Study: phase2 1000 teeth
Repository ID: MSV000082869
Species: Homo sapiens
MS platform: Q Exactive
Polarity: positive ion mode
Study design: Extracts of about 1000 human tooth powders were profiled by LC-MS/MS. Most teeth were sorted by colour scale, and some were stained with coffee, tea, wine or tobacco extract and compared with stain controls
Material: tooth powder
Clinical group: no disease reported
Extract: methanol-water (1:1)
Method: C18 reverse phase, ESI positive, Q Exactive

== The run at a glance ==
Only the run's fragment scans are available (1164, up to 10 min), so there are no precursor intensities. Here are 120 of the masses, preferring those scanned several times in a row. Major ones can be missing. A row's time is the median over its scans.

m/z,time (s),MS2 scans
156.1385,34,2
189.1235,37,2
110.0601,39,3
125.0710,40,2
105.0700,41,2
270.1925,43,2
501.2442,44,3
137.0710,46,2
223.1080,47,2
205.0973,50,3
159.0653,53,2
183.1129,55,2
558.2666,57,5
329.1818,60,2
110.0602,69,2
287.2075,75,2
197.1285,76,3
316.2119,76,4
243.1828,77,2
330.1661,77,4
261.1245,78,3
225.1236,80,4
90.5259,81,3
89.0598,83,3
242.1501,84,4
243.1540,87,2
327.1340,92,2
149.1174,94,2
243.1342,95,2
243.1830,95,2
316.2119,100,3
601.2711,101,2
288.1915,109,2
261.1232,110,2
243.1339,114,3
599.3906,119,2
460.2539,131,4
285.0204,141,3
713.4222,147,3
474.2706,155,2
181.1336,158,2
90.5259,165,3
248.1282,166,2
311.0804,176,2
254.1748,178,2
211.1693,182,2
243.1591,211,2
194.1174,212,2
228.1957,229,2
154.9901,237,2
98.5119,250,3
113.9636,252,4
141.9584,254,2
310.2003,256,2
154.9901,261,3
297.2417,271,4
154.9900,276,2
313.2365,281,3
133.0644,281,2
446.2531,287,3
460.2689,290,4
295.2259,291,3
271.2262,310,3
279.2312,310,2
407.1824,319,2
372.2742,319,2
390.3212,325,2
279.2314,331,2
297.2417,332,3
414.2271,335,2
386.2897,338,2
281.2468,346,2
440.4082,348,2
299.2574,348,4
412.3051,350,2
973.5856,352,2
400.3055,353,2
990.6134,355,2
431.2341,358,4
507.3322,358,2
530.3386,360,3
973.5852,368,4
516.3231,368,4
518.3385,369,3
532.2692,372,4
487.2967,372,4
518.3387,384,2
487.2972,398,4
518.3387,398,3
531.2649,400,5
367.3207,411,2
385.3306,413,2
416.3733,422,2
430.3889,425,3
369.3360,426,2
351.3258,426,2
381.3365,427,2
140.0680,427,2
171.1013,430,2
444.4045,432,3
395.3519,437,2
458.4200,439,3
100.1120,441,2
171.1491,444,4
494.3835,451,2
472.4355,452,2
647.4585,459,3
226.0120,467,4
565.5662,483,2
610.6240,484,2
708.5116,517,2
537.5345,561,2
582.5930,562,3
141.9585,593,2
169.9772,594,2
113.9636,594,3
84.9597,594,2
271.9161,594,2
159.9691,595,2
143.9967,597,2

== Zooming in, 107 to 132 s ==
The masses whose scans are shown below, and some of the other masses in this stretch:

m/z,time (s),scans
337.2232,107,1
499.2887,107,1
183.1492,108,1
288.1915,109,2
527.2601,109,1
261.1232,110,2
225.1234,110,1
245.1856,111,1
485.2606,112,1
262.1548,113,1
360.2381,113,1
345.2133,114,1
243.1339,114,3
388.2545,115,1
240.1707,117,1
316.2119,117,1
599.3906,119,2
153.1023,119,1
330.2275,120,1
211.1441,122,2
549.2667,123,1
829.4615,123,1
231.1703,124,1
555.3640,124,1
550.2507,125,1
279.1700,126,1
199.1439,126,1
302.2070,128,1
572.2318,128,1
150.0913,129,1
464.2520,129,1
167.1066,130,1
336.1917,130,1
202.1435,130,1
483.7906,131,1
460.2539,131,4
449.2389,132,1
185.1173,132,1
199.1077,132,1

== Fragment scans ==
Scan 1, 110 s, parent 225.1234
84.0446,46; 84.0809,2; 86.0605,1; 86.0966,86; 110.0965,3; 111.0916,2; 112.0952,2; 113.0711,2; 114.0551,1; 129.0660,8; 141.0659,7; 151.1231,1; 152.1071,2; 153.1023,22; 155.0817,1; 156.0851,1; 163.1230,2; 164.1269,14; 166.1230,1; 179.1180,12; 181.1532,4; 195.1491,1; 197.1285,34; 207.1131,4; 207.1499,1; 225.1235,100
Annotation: The ion is C11H17N2O3+.
Structure candidates, most likely first: Pyroglutamylleucine, CC(C)CC(NC(=O)C1CCC(=O)N1)C(=O)O as [M+H-H2O]+ 0.14; CC(C)CC1NC(=O)C(CCC(=O)O)NC1=O as [M+H-H2O]+ 0.13; CC(C)CC1NC(=O)C2CC(=O)CN2C1=O as [M+H]+ (in silico) 0.03; something else 0.70
Assigned peaks: 84.0446 C4H6NO+ (loss of C7H11NO2); 86.0966 C5H12N+ (loss of C6H5NO3); 129.0660 C5H9N2O2+ (loss of C6H8O); 141.0659 C6H9N2O2+ (loss of C5H8O); 153.1023 C8H13N2O+ (loss of C3H4O2); 179.1180 C10H15N2O+ (loss of CH2O2); 197.1285 C10H17N2O2+ (loss of CO); 207.1131 C11H15N2O2+ (loss of H2O); 225.1235 C11H17N2O3+ precursor

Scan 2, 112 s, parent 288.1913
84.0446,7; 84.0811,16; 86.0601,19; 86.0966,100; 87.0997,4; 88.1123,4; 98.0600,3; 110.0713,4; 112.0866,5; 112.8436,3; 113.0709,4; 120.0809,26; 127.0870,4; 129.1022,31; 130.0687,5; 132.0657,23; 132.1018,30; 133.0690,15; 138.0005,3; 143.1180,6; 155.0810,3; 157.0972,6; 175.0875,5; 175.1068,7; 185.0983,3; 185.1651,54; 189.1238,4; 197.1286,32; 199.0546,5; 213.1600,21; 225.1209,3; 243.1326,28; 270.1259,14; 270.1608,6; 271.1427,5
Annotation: C13H26N3O4+; most likely C13H25N3O4 as [M+H]+. No structure assigned.
Assigned peaks: 84.0446 C4H6NO+; 84.0811 C5H10N+; 86.0601 C4H8NO+; 86.0966 C5H12N+; 110.0713 C5H8N3+ (loss of C8H18O4); 112.0866 C5H10N3+ (loss of C8H16O4); 120.0809 C8H10N+; 129.1022 C6H13N2O+ (loss of C7H13NO3); 132.0657 C5H10NO3+ (loss of C8H16N2O); 132.1018 C6H14NO2+ (loss of C7H12N2O2); 143.1180 C7H15N2O+ (loss of C6H11NO3); 157.0972 C7H13N2O2+ (loss of C6H13NO2); 175.0875 C10H11N2O+; 175.1068 C7H15N2O3+ (loss of C6H11NO); 185.1651 C10H21N2O+ (loss of C3H5NO3); 189.1238 C8H17N2O3+ (loss of C5H9NO); 197.1286 C10H17N2O2+ (loss of C3H9NO2); 213.1600 C11H21N2O2+ (loss of C2H5NO2)

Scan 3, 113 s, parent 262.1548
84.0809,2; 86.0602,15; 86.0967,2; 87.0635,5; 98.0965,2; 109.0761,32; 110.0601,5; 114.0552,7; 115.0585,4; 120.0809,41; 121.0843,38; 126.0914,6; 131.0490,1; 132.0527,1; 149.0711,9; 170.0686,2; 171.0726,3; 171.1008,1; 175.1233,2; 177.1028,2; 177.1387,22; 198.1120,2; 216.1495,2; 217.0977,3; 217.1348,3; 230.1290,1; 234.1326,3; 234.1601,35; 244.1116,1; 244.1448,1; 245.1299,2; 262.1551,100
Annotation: C14H20N3O2+; most likely C14H19N3O2 as [M+H]+. No structure assigned.
Structure candidates for C14H19N3O2 [M+H]+, most likely first: CC(C)CC1C(=O)NCC(=O)N1Cc1ccccn1 0.06; 6,6-diethyl-1-(pyridin-2-ylmethyl)piperazine-2,5-dione, CCC1(CC)C(=O)NCC(=O)N1Cc1ccccn1 0.04; 6-butan-2-yl-1-(pyridin-2-ylmethyl)piperazine-2,5-dione, CCC(C)C1C(=O)NCC(=O)N1Cc1ccccn1 0.03; something else 0.87
Assigned peaks: 86.0602 C4H8NO+ (loss of C10H12N2O); 86.0967 C5H12N+ (loss of C9H8N2O2); 98.0965 C6H12N+ (loss of C8H8N2O2); 109.0761 C6H9N2+ (loss of C8H11NO2); 110.0601 C6H8NO+ (loss of C8H12N2O); 114.0552 C5H8NO2+ (loss of C9H12N2); 120.0809 C8H10N+ (loss of C6H10N2O2); 126.0914 C7H12NO+ (loss of C7H8N2O); 149.0711 C8H9N2O+ (loss of C6H11NO); 175.1233 C11H15N2+ (loss of C3H5NO2); 177.1028 C10H13N2O+ (loss of C4H7NO); 177.1387 C11H17N2+ (loss of C3H3NO2); 216.1495 C13H18N3+ (loss of CH2O2); 217.0977 C12H13N2O2+ (loss of C2H7N); 217.1348 C13H17N2O+ (loss of CH3NO); 234.1601 C13H20N3O+ (loss of CO); 245.1299 C14H17N2O2+ (loss of NH3); 262.1551 C14H20N3O2+ precursor

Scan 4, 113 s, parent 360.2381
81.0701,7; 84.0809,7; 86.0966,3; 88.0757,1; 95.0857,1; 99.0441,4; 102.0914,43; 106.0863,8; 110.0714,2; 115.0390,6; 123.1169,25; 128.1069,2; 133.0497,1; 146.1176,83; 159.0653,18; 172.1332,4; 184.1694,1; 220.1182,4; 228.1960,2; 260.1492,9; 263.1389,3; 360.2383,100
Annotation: C18H34NO6+; most likely C18H33NO6 as [M+H]+. No structure assigned.
Structure candidates for C18H33NO6 [M+H]+, most likely first: COC(=O)CCC(=O)OC1CC(C)(C)N(OCC(C)(C)O)C(C)(C)C1 0.04; CC(C)(O)CON1C(C)(C)CC(OC(=O)CCCC(=O)O)CC1(C)C 0.03; CC1(C)CC(O)CC(C)(C)N1CCOCCOC(=O)CCCC(=O)O (in silico) 0.03; something else 0.90
Assigned peaks: 81.0701 C6H9+; 84.0809 C5H10N+; 99.0441 C5H7O2+; 102.0914 C5H12NO+; 106.0863 C4H12NO2+; 115.0390 C5H7O3+; 123.1169 C9H15+; 146.1176 C7H16NO2+; 159.0653 C7H11O4+; 172.1332 C9H18NO2+ (loss of C9H16O4); 220.1182 C9H18NO5+ (loss of C9H16O); 260.1492 C12H22NO5+ (loss of C6H12O); 360.2383 C18H34NO6+ precursor

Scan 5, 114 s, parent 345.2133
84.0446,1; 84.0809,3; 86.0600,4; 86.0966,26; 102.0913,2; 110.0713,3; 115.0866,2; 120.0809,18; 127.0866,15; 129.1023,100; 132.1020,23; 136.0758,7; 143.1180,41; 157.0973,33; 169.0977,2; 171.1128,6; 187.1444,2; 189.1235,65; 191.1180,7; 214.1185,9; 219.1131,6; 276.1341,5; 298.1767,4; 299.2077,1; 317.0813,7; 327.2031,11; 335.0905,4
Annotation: C15H29N4O5+; most likely C15H28N4O5 as [M+H]+. No structure assigned. Class: Polypeptides.
Assigned peaks: 86.0966 C5H12N+; 120.0809 C8H10N+; 127.0866 C6H11N2O+; 129.1023 C6H13N2O+; 132.1020 C6H14NO2+; 136.0758 C8H10NO+; 143.1180 C7H15N2O+; 157.0973 C7H13N2O2+ (loss of C8H16N2O3); 171.1128 C8H15N2O2+ (loss of C7H14N2O3); 189.1235 C8H17N2O3+ (loss of C7H12N2O2); 214.1185 C9H16N3O3+ (loss of C6H13NO2); 219.1131 C12H15N2O2+; 298.1767 C14H24N3O4+ (loss of CH5NO); 327.2031 C15H27N4O4+ (loss of H2O)

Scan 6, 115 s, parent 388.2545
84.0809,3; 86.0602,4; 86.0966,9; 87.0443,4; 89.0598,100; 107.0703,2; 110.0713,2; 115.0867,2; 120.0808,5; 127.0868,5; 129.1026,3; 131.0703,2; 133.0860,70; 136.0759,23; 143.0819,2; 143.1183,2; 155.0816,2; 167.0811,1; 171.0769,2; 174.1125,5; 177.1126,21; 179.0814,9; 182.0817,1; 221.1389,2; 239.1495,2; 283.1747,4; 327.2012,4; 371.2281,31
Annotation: The ion is C16H38NO9+. Class: Organooxygen compounds.
Assigned peaks: 87.0443 C4H7O2+; 89.0598 C4H9O2+; 133.0860 C6H13O3+; 174.1125 C8H16NO3+; 177.1126 C8H17O4+; 283.1747 C12H27O7+ (loss of C4H11NO2); 371.2281 C16H35O9+ (loss of NH3)

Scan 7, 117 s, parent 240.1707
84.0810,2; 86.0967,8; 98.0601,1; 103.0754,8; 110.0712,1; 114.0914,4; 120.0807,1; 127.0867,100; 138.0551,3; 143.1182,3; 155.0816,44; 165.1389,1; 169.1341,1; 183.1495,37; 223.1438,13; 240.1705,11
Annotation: The ion is C12H22N3O2+. Class: Carboxylic acids and derivatives.
Assigned peaks: 86.0967 C5H12N+ (loss of C7H10N2O2); 103.0754 C5H11O2+ (loss of C7H11N3); 127.0867 C6H11N2O+ (loss of C6H11NO); 155.0816 C7H11N2O2+ (loss of C5H11N); 183.1495 C10H19N2O+ (loss of C2H3NO); 223.1438 C12H19N2O2+ (loss of NH3); 240.1705 C12H22N3O2+ precursor

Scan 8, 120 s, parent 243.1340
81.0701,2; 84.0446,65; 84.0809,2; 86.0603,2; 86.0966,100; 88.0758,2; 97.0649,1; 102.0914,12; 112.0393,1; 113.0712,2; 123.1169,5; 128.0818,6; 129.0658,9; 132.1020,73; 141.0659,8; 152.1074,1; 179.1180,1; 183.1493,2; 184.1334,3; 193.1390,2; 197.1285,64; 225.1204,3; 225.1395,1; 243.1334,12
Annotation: C11H19N2O4+; most likely C11H18N2O4 as [M+H]+. No structure assigned. Class: Carboxylic acids and derivatives.
Structure candidates for C11H18N2O4 [M+H]+, most likely first: 3-(5-butan-2-yl-3,6-dioxopiperazin-2-yl)propanoic acid, CCC(C)C1NC(=O)C(CCC(=O)O)NC1=O 0.07; PyroglutamylIsoleucine, CCC(C)C(NC(=O)C1CCC(=O)N1)C(=O)O 0.06; Pyroglutamylleucine, CC(C)CC(NC(=O)C1CCC(=O)N1)C(=O)O 0.05; something else 0.82
Assigned peaks: 84.0446 C4H6NO+ (loss of C7H13NO3); 86.0966 C5H12N+ (loss of C6H7NO4); 102.0914 C5H12NO+ (loss of C6H7NO3); 123.1169 C9H15+ (loss of C2H4N2O4); 129.0658 C5H9N2O2+ (loss of C6H10O2); 132.1020 C6H14NO2+ (loss of C5H5NO2); 141.0659 C6H9N2O2+ (loss of C5H10O2); 197.1285 C10H17N2O2+ (loss of CH2O2); 243.1334 C11H19N2O4+ precursor

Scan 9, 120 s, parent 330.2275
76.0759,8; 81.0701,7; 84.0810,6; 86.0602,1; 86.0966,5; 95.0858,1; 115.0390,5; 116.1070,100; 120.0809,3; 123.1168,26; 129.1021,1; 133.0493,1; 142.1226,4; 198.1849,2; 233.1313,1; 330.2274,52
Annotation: C17H32NO5+; most likely C17H31NO5 as [M+H]+. No structure assigned. Class: Fatty Acyls.
Structure candidates for C17H31NO5 [M+H]+, most likely first: COCCN1C(C)(C)CC(OC(=O)CCCC(=O)O)CC1(C)C (in silico) 0.09; COCCN1C(C)(C)CC(OC(=O)CCC(=O)OC)CC1(C)C (in silico) 0.06; something else 0.85
Assigned peaks: 76.0759 C3H10NO+; 81.0701 C6H9+; 84.0810 C5H10N+; 86.0966 C5H12N+; 115.0390 C5H7O3+; 116.1070 C6H14NO+; 123.1168 C9H15+; 330.2274 C17H32NO5+ precursor

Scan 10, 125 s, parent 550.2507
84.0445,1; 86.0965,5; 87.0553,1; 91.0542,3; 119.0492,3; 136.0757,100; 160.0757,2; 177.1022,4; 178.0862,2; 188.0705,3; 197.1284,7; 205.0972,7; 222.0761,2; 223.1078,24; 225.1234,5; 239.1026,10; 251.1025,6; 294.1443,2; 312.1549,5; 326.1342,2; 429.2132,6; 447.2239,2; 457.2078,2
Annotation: C25H36N5O9+; most likely C25H35N5O9 as [M+H]+. No structure assigned. Class: Polypeptides.
Structure candidates for C25H35N5O9 [M+H]+, most likely first: CC(C)CC(NC(=O)C1CCC(=O)N1)C(=O)NC(CO)C(=O)NC(Cc1ccc(O)cc1)C(=O)NCC(=O)O (in silico) 0.12; CCC(C)C(NC(=O)C1CCC(=O)N1)C(=O)NC(CO)C(=O)NC(Cc1ccc(O)cc1)C(=O)NCC(=O)O (in silico) 0.04; something else 0.84
Assigned peaks: 86.0965 C5H12N+; 136.0757 C8H10NO+; 177.1022 C10H13N2O+; 197.1284 C10H17N2O2+; 205.0972 C11H13N2O2+; 223.1078 C11H15N2O3+; 225.1234 C11H17N2O3+; 239.1026 C11H15N2O4+; 251.1025 C12H15N2O4+; 312.1549 C14H22N3O5+

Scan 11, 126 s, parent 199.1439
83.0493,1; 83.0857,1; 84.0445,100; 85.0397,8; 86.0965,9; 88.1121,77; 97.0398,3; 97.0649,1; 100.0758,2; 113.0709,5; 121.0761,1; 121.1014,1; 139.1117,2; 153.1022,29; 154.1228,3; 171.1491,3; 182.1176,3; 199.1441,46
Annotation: The ion is C10H19N2O2+. Class: Carboxylic acids and derivatives.
Assigned peaks: 84.0445 C4H6NO+ (loss of C6H13NO); 85.0397 C3H5N2O+ (loss of C7H14O); 86.0965 C5H12N+ (loss of C5H7NO2); 88.1121 C5H14N+ (loss of C5H5NO2); 113.0709 C5H9N2O+ (loss of C5H10O); 153.1022 C8H13N2O+ (loss of C2H6O); 199.1441 C10H19N2O2+ precursor

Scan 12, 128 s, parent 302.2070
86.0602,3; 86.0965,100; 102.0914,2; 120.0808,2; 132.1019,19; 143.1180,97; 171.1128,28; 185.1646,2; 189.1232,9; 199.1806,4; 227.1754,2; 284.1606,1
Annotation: C14H28N3O4+; most likely C14H27N3O4 as [M+H]+. No structure assigned.
Structure candidates for C14H27N3O4 [M+H]+, most likely first: Gly-Ile-Ile, CCC(C)C(NC(=O)C(NC(=O)CN)C(C)CC)C(=O)O 0.17; Gly-Leu-Ile, CCC(C)C(NC(=O)C(CC(C)C)NC(=O)CN)C(=O)O 0.05; Gly-Ile-Leu, CCC(C)C(NC(=O)CN)C(=O)NC(CC(C)C)C(=O)O 0.04; something else 0.74
Assigned peaks: 86.0965 C5H12N+; 132.1019 C6H14NO2+ (loss of C8H14N2O2); 143.1180 C7H15N2O+ (loss of C7H13NO3); 171.1128 C8H15N2O2+ (loss of C6H13NO2); 189.1232 C8H17N2O3+ (loss of C6H11NO); 199.1806 C11H23N2O+ (loss of C3H5NO3)

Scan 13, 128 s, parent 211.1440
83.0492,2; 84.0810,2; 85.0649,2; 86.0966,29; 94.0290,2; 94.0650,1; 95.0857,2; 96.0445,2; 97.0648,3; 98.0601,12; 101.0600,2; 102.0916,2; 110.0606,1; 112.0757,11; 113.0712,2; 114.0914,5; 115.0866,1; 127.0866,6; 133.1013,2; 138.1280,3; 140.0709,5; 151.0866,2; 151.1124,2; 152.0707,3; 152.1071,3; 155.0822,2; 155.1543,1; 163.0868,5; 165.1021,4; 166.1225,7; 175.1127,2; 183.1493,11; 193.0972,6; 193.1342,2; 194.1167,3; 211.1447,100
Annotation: C11H19N2O2+; most likely C11H18N2O2 as [M+H]+. No structure assigned.
Structure candidates for C11H18N2O2 [M+H]+, most likely first: Cyclo(proline-leucine), CC(C)CC1NC(=O)C2CCCN2C1=O 0.48; CC(C)CC1C(=O)NC2CCCC(=O)N21 0.04; something else 0.48
Assigned peaks: 83.0492 C5H7O+ (loss of C6H12N2O); 84.0810 C5H10N+ (loss of C6H9NO2); 85.0649 C5H9O+ (loss of C6H10N2O); 86.0966 C5H12N+ (loss of C6H7NO2); 94.0290 C5H4NO+ (loss of C6H15NO); 95.0857 C7H11+ (loss of C4H8N2O2); 96.0445 C5H6NO+ (loss of C6H13NO); 97.0648 C6H9O+ (loss of C5H10N2O); 98.0601 C5H8NO+ (loss of C6H11NO); 101.0600 C5H9O2+ (loss of C6H10N2); 102.0916 C5H12NO+ (loss of C6H7NO); 112.0757 C6H10NO+ (loss of C5H9NO); 113.0712 C5H9N2O+ (loss of C6H10O); 114.0914 C6H12NO+ (loss of C5H7NO); 127.0866 C6H11N2O+ (loss of C5H8O); 133.1013 C10H13+ (loss of CH6N2O2); 138.1280 C9H16N+ (loss of C2H3NO2); 140.0709 C7H10NO2+ (loss of C4H9N); 151.0866 C8H11N2O+ (loss of C3H8O); 151.1124 C10H15O+ (loss of CH4N2O); 152.0707 C8H10NO2+ (loss of C3H9N); 152.1071 C9H14NO+ (loss of C2H5NO); 155.0822 C7H11N2O2+ (loss of C4H8); 163.0868 C9H11N2O+; 165.1021 C9H13N2O+ (loss of C2H6O); 166.1225 C10H16NO+ (loss of CH3NO); 183.1493 C10H19N2O+ (loss of CO); 193.1342 C11H17N2O+ (loss of H2O); 194.1167 C11H16NO2+ (loss of NH3); 211.1447 C11H19N2O2+ precursor

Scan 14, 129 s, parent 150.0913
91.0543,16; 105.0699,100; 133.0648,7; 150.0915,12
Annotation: The ion is C9H12NO+. Class: Benzene and substituted derivatives.
Assigned peaks: 91.0543 C7H7+ (loss of C2H5NO); 105.0699 C8H9+ (loss of CH3NO); 133.0648 C9H9O+ (loss of NH3); 150.0915 C9H12NO+ precursor

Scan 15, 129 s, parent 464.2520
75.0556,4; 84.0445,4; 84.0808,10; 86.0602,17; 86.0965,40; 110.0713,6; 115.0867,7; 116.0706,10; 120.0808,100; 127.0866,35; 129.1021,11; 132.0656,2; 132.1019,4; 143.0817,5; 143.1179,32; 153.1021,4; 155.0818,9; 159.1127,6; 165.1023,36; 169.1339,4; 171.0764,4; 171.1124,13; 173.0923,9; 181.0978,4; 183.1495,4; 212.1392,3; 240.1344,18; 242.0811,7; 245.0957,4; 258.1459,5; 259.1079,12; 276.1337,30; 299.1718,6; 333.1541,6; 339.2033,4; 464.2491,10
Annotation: C22H34N5O6+; most likely C22H33N5O6 as [M+H]+. No structure assigned. Class: Polypeptides.
Assigned peaks: 84.0808 C5H10N+; 86.0602 C4H8NO+; 86.0965 C5H12N+; 110.0713 C5H8N3+; 115.0867 C5H11N2O+; 116.0706 C5H10NO2+; 120.0808 C8H10N+; 127.0866 C6H11N2O+; 129.1021 C6H13N2O+; 132.1019 C6H14NO2+; 143.0817 C6H11N2O2+; 143.1179 C7H15N2O+; 153.1021 C8H13N2O+; 155.0818 C7H11N2O2+; 159.1127 C7H15N2O2+; 165.1023 C9H13N2O+; 171.0764 C7H11N2O3+; 171.1124 C8H15N2O2+; 173.0923 C7H13N2O3+; 240.1344 C11H18N3O3+; 242.0811 C14H12NO3+; 258.1459 C11H20N3O4+; 259.1079 C14H15N2O3+; 276.1337 C14H18N3O3+ (loss of C8H16N2O3); 299.1718 C13H23N4O4+ (loss of C9H11NO2); 333.1541 C16H21N4O4+ (loss of C6H13NO2); 339.2033 C16H27N4O4+ (loss of C6H7NO2); 464.2491 C22H34N5O6+ precursor

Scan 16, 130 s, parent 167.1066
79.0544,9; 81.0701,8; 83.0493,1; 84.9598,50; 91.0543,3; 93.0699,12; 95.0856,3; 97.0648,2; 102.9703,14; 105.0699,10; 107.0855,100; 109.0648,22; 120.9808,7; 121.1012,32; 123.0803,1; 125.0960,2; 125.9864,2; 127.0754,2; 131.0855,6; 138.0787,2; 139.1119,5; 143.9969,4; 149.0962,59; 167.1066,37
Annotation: The ion is C10H15O2+. May be an in-source fragment.
Assigned peaks: 79.0544 C6H7+ (loss of C4H8O2); 81.0701 C6H9+ (loss of C4H6O2); 93.0699 C7H9+ (loss of C3H6O2); 105.0699 C8H9+ (loss of C2H6O2); 107.0855 C8H11+ (loss of C2H4O2); 109.0648 C7H9O+ (loss of C3H6O); 121.1012 C9H13+ (loss of CH2O2); 131.0855 C10H11+ (loss of 2 H2O); 139.1119 C9H15O+ (loss of CO); 149.0962 C10H13O+ (loss of H2O); 167.1066 C10H15O2+ precursor

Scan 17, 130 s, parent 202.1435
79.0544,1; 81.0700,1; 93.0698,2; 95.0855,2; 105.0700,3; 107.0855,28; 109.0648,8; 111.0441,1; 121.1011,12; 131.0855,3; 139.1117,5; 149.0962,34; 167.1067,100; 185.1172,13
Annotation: C10H20NO3+; most likely C10H16O3 as [M+NH4]+. No structure assigned. Class: Lactones.
Structure candidates for C10H16O3 [M+NH4]+, most likely first: CC(=O)CCCCC1CCC(=O)O1 (in silico) 0.17; CC(=O)CCC1CC(=O)OC1(C)C 0.03; 6,6-dimethyl-5-(2-oxopropyl)oxan-2-one, CC(=O)CC1CCC(=O)OC1(C)C 0.03; something else 0.77
Assigned peaks: 107.0855 C8H11+; 109.0648 C7H9O+; 121.1011 C9H13+; 139.1117 C9H15O+ (loss of CH5NO2); 149.0962 C10H13O+ (loss of 2 H2O + NH3); 167.1067 C10H15O2+ (loss of H2O + NH3); 185.1172 C10H17O3+ (loss of NH3)

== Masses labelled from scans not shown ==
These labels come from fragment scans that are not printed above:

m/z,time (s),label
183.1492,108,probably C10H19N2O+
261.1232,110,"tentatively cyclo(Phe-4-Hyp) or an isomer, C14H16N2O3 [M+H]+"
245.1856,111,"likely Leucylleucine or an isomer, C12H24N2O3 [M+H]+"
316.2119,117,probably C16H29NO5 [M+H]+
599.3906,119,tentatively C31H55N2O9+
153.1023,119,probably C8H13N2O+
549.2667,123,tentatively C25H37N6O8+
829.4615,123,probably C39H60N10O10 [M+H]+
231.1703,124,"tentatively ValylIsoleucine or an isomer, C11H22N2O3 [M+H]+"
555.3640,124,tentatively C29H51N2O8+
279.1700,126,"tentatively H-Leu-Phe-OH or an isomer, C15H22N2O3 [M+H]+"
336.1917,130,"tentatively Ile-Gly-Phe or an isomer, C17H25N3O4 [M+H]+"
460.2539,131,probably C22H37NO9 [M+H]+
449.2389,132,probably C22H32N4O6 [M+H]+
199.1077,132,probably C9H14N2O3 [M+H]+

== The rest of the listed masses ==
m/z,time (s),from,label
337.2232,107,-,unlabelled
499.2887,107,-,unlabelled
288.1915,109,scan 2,probably C13H25N3O4 [M+H]+
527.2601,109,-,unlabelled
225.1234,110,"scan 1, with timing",probably [M+H-H2O]+ of the molecule that gives 243.1339 (C11H18N2O4)
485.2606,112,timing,probably [2M+H]+ of the molecule that gives 243.1339 (C11H18N2O4)
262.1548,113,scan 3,probably C14H19N3O2 [M+H]+
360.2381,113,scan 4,probably C18H33NO6 [M+H]+
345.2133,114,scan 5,probably C15H28N4O5 [M+H]+
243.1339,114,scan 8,probably C11H18N2O4 [M+H]+
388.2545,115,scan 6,C16H38NO9+
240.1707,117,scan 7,C12H22N3O2+
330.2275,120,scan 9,probably C17H31NO5 [M+H]+
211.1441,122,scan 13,probably C11H18N2O2 [M+H]+
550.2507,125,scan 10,probably C25H35N5O9 [M+H]+
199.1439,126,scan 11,C10H19N2O2+
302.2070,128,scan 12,probably C14H27N3O4 [M+H]+
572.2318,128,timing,probably [M+Na]+ of the molecule that gives 550.2507 (C25H35N5O9)
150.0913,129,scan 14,C9H12NO+
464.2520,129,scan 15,probably C22H33N5O6 [M+H]+
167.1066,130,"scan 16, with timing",probably [M+H-H2O]+ of the molecule that gives 202.1435 (C10H16O3)
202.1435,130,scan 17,probably C10H16O3 [M+NH4]+
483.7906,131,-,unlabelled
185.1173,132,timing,probably [M+H]+ of the molecule that gives 202.1435 (C10H16O3)

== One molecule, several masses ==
- At 114 s, 3 masses probably come from one molecule, C11H18N2O4: 243.1339 [M+H]+, 225.1234 [M+H-H2O]+ and 485.2606 [2M+H]+.
- At 125 s, 2 masses probably come from one molecule, C25H35N5O9: 550.2507 [M+H]+ and 572.2318 [M+Na]+.
- At 130 s, 3 masses probably come from one molecule, C10H16O3: 202.1435 [M+NH4]+, 185.1173 [M+H]+ and 167.1066 [M+H-H2O]+.